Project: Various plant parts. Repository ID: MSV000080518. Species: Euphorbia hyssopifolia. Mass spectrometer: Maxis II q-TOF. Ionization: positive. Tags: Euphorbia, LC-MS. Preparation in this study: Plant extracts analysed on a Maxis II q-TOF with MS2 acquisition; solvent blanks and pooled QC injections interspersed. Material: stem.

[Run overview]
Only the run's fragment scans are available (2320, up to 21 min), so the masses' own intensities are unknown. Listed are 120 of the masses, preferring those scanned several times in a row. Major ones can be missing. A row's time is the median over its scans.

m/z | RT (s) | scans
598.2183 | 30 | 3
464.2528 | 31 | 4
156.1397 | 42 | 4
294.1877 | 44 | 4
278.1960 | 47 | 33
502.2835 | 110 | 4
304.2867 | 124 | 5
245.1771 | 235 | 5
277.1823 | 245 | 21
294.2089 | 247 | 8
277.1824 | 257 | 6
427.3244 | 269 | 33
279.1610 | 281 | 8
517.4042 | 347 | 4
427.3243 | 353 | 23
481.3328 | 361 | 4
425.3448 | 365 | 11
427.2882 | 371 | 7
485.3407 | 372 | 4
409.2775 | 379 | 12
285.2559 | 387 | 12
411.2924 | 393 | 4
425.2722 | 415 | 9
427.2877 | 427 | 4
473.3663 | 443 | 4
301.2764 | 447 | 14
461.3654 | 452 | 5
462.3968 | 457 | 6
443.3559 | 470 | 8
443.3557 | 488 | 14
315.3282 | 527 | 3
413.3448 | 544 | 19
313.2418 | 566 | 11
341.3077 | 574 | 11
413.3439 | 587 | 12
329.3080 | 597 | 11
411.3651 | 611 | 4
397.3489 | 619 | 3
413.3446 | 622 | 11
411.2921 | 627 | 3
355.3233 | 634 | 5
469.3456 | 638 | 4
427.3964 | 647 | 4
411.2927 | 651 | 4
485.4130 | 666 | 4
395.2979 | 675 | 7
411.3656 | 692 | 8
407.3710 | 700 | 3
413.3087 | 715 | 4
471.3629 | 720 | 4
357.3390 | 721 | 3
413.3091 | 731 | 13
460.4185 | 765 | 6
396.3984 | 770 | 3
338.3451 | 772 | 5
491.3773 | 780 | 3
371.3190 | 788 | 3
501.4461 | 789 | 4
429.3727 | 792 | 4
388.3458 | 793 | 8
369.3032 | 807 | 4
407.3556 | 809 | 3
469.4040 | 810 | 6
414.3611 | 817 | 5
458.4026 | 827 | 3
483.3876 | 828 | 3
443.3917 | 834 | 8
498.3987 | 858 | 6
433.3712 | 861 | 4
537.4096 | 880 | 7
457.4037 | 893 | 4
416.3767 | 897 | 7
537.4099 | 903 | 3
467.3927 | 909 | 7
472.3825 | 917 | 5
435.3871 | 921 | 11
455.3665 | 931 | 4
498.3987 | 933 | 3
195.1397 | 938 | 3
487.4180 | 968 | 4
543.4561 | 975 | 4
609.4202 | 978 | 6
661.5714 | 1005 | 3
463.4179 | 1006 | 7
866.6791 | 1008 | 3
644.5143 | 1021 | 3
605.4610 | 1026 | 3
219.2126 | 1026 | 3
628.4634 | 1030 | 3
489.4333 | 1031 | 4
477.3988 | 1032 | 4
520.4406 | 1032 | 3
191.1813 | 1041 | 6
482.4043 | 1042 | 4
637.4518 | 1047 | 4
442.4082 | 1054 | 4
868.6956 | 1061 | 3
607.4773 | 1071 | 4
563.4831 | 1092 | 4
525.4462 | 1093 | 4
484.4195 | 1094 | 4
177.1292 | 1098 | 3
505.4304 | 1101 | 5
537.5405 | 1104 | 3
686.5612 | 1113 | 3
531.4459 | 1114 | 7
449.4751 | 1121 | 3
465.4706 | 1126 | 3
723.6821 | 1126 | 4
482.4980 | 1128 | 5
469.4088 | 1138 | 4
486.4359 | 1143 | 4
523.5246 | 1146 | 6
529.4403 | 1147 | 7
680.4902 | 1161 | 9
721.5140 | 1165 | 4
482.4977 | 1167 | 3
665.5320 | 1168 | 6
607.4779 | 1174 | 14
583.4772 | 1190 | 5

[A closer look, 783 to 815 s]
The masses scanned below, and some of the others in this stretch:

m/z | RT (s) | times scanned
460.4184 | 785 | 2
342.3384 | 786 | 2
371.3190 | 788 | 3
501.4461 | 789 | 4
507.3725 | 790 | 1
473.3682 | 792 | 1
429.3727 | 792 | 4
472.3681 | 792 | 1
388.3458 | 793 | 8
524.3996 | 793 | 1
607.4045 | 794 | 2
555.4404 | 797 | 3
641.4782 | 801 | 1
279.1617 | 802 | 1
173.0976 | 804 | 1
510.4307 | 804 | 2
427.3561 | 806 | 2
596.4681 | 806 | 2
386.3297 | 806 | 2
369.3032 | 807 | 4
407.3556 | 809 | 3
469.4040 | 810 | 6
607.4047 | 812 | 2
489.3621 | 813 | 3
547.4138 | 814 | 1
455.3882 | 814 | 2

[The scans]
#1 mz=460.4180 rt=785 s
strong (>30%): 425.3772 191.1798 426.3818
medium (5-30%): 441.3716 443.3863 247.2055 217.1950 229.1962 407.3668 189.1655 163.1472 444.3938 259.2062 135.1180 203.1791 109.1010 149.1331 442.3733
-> Fragment formulas: 443.3863 C30H51O2+, 425.3772 C30H49O+, 191.1798 C14H23+. C30H54NO2+; most likely C30H50O2 as [M+NH4]+. No structure assigned. Confidence 0.95.

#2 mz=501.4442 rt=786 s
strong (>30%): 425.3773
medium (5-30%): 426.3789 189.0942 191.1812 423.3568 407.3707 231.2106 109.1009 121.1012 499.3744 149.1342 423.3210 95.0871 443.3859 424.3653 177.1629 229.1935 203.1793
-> By mass alone: 109.1009 C8H13+.

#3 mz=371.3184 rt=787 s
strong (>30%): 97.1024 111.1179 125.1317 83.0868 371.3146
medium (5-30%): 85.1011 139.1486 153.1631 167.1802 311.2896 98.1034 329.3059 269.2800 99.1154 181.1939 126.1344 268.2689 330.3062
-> Best ion formula, uncertain: C22H43O4+. Another ion of the same compound would help confirm this.

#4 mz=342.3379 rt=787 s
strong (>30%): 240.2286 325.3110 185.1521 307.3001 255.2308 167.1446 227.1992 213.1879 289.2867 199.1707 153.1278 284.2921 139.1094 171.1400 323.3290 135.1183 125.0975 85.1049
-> The ion is C21H44NO2+. This scan alone may not settle the call.

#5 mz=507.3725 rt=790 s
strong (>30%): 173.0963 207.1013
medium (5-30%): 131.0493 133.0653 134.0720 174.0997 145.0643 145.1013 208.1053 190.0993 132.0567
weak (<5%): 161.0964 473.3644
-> Peaks explained: 207.1013 C12H15O3+, 173.0963 C12H13O+, 133.0653 C9H9O+, 131.0493 C9H7O+. Best ion formula, uncertain: C30H51O6+. Confidence 0.58.

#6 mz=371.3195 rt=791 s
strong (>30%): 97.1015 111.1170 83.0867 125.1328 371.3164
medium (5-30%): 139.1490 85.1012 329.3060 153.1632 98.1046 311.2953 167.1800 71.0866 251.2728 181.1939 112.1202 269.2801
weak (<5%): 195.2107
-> Fragment formulas: 329.3060 C20H41O3+, 139.1490 C10H19+, 125.1328 C9H17+, 111.1170 C8H15+, 97.1015 C7H13+, 85.1012 C6H13+. C22H43O4+; most likely C22H42O4 as [M+H]+. No structure assigned. Confidence 0.99.

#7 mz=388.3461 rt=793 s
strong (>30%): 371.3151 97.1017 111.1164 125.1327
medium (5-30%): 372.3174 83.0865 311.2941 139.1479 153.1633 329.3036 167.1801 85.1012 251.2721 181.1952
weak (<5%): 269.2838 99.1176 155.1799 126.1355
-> Fragment formulas: 371.3151 C22H43O4+, 97.1017 C7H13+. C22H46NO4+; most likely C22H42O4 as [M+NH4]+. No structure assigned. Confidence 0.99.

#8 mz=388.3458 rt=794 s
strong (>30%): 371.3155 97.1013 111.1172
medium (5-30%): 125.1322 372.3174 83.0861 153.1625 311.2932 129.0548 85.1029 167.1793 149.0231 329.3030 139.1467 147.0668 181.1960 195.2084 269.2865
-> Fragment formulas: 371.3155 C22H43O4+, 125.1322 C9H17+, 111.1172 C8H15+, 97.1013 C7H13+. C22H46NO4+; most likely C22H42O4 as [M+NH4]+. No structure assigned. Confidence 0.99.

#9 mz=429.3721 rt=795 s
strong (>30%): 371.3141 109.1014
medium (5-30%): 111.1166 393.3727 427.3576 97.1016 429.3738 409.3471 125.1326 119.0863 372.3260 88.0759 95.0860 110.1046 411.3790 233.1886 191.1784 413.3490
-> Fragments: 371.3141 C22H43O4+, 109.1014 C8H13+. Best ion formula, uncertain: C24H49N2O4+. Confidence 0.60.

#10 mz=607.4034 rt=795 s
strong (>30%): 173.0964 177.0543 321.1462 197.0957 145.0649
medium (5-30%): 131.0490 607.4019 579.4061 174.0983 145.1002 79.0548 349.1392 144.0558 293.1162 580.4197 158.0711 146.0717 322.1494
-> By mass alone: 158.0711 C9H8N3+, 79.0548 C6H7+.

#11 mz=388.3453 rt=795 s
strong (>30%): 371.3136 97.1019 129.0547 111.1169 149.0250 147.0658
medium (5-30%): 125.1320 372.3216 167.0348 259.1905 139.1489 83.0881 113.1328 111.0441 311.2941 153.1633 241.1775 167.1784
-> Assigned product ions: 129.0547 C6H9O3+, 111.1169 C8H15+, 97.1019 C7H13+. C22H46NO4+; most likely C22H42O4 as [M+NH4]+. No structure assigned. Confidence 0.94.

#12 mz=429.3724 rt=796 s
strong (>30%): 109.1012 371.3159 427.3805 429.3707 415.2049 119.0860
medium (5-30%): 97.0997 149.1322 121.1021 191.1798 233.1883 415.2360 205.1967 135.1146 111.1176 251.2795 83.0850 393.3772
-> The ion is C24H49N2O4+. Another ion of the same compound would help confirm this. Confidence 0.95.

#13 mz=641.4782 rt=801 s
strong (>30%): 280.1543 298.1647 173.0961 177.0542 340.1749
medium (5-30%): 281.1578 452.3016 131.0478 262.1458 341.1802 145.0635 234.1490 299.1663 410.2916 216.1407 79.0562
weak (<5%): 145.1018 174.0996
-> Assigned product ions: 298.1647 C15H24NO5+, 280.1543 C15H22NO4+, 177.0542 C10H9O3+, 173.0961 C12H13O+. Best ion formula, uncertain: C35H65N2O8+. Confidence 0.53.

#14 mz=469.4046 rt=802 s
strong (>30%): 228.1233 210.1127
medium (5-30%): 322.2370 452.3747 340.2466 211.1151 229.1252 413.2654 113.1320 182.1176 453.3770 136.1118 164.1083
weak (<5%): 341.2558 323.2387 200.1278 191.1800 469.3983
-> Fragments: 452.3747 C27H50NO4+, 340.2466 C19H34NO4+, 228.1233 C11H18NO4+, 210.1127 C11H16NO3+, 182.1176 C10H16NO2+, 113.1320 C8H17+. C27H53N2O4+; most likely C27H49NO4 as [M+NH4]+. No structure assigned. Confidence 0.75.

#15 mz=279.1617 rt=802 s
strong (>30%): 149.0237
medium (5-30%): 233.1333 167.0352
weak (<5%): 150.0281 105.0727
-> C16H23O4+; most likely C16H22O4 as [M+H]+. No structure assigned. This scan alone may not settle the call. Confidence 0.86.
Possible structures for C16H22O4 [M+H]+ (probability): Dibutyl phthalate, CCCCOC(=O)c1ccccc1C(=O)OCCCC 9%; Diisobutyl phthalate, CC(C)COC(=O)c1ccccc1C(=O)OCC(C)C 4%; Octyl hydrogen phthalate, CCCCCCCCOC(=O)c1ccccc1C(=O)O 3%; none of these 84%

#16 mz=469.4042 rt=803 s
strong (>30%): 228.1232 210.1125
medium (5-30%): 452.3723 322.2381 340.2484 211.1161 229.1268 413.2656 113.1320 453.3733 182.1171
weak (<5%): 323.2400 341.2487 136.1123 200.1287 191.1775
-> Assigned product ions: 452.3723 C27H50NO4+, 340.2484 C19H34NO4+, 228.1232 C11H18NO4+, 210.1125 C11H16NO3+, 182.1171 C10H16NO2+, 113.1320 C8H17+. C27H53N2O4+; most likely C27H49NO4 as [M+NH4]+. No structure assigned. Confidence 0.75.

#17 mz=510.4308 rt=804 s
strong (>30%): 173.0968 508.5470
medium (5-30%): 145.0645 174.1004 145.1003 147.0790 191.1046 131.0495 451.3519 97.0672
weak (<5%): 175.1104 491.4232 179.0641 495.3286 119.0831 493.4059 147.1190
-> Best ion formula, uncertain: C29H56N3O4+. Another ion of the same compound would help confirm this. Confidence 0.72.

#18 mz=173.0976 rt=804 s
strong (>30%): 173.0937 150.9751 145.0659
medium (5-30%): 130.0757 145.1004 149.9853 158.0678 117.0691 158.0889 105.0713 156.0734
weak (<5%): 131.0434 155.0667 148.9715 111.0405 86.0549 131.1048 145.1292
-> Neutral losses: CO to 145.1004, C2H4 to 145.0659.

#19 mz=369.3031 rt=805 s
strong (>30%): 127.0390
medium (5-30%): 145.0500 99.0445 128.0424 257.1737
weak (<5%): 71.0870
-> Peaks explained: 257.1737 C14H25O4+, 145.0500 C6H9O4+, 127.0390 C6H7O3+, 99.0445 C5H7O2+. C22H41O4+; most likely C22H40O4 as [M+H]+. No structure assigned. Confidence 0.97. Likely class: Fatty Acyls.

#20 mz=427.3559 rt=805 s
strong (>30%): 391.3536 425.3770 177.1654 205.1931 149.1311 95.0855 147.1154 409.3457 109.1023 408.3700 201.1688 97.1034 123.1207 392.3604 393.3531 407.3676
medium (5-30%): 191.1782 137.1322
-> Fragments: 137.1322 C10H17+, 95.0855 C7H11+. Best ion formula, uncertain: C24H47N2O4+.

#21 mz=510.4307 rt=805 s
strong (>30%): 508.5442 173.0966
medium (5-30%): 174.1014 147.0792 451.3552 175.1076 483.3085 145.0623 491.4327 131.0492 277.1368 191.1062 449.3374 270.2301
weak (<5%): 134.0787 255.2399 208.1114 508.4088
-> Best ion formula, uncertain: C29H56N3O4+. Another ion of the same compound would help confirm this.

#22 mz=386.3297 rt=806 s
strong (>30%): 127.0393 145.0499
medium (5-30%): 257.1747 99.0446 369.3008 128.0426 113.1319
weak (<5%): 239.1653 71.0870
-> Appears at about the same time as scan 19, and the two masses fit one molecule, C22H40O4, as [M+H]+ there and [M+NH4]+ here. The ion is then C22H44NO4+.

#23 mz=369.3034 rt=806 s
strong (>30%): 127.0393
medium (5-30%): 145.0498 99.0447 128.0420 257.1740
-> C22H41O4+; most likely C22H40O4 as [M+H]+. No structure assigned. Confidence 0.97. Likely class: Fatty Acyls.

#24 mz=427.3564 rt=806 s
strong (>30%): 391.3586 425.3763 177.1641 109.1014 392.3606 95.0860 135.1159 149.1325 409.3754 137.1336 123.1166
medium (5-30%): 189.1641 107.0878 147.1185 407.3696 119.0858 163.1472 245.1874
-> The ion is C24H47N2O4+. Another ion of the same compound would help confirm this.

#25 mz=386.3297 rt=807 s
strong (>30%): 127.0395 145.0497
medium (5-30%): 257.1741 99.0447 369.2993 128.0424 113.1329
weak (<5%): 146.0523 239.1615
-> Appears at about the same time as scan 19, and the two masses fit one molecule, C22H40O4, as [M+H]+ there and [M+NH4]+ here. The ion is then C22H44NO4+.

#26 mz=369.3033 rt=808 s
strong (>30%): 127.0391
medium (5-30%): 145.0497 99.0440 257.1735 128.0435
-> Fragments: 145.0497 C6H9O4+, 127.0391 C6H7O3+. C22H41O4+; most likely C22H40O4 as [M+H]+. No structure assigned. Confidence 0.97.

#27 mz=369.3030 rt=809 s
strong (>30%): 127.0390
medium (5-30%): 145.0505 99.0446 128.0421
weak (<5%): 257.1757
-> C22H41O4+; most likely C22H40O4 as [M+H]+. No structure assigned. Confidence 0.97. Likely class: Fatty Acyls.

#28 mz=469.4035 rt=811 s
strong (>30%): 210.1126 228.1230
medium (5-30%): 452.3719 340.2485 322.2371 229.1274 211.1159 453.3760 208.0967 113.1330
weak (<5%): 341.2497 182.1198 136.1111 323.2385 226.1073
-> C27H53N2O4+; most likely C27H49NO4 as [M+NH4]+. No structure assigned. Confidence 0.75.

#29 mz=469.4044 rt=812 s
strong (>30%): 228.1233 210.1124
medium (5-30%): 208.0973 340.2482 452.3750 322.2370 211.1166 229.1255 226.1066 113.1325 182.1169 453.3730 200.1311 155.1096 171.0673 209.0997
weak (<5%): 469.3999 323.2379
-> Assigned product ions: 228.1233 C11H18NO4+, 210.1124 C11H16NO3+, 208.0973 C11H14NO3+. C27H53N2O4+; most likely C27H49NO4 as [M+NH4]+. No structure assigned. Confidence 0.74.

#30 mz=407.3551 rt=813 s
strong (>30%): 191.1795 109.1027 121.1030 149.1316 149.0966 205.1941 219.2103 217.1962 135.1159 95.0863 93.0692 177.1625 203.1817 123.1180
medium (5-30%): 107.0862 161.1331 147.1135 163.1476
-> Assigned ions: 191.1795 C14H23+, 149.0966 C10H13O+. The ion is C26H47O3+. Confidence 0.94.
Possible structures for C26H46O3 [M+H]+ (probability): CCC1C(O)C2C3CCC(C(C)CCCO)C3(C)CCC2C2(C)CCC(O)CC12 14%; CC(OCC(C)(C)O)C1CCC2C3CCC4CC(C)(O)CCC4(C)C3CCC12C 12%; COC1CC2(C)C(CCCC(C)(C)O)CCC2C2CCC3CC(O)CCC3(C)C12 8%; CC(C)(O)CCC(C)(O)C1CCC2C3CCC4CC(O)CCC4(C)C3CCC21C 5%; none of these 61%

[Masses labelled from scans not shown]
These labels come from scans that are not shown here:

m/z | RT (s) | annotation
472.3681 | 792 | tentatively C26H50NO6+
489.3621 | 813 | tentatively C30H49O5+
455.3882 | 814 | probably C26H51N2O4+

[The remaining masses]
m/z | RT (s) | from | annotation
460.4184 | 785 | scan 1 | probably C30H50O2 [M+NH4]+
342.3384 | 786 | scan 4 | probably C21H44NO2+
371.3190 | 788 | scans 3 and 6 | probably C22H42O4 [M+H]+
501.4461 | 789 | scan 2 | unknown
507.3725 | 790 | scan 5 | tentatively C30H51O6+
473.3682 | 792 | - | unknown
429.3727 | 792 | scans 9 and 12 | tentatively C24H49N2O4+
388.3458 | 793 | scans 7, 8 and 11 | probably C22H42O4 [M+NH4]+
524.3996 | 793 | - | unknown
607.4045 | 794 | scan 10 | unknown
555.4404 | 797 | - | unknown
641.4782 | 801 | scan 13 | tentatively C35H65N2O8+
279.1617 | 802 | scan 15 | probably C16H22O4 [M+H]+
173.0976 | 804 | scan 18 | unknown
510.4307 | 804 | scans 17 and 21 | tentatively C29H56N3O4+
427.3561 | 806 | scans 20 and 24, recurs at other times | tentatively C24H47N2O4+ (perhaps background, or a peak's tail)
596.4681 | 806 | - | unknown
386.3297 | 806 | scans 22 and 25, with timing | probably [M+NH4]+ of the molecule that gives 369.3032 (C22H40O4)
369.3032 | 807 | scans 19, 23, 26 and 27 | probably C22H40O4 [M+H]+
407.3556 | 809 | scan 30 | C26H47O3+
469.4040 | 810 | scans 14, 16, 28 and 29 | probably C27H49NO4 [M+NH4]+
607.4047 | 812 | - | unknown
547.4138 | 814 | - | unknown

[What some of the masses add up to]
- At 807 s, 2 masses probably come from one molecule, C22H40O4: 369.3032 [M+H]+ and 386.3297 [M+NH4]+.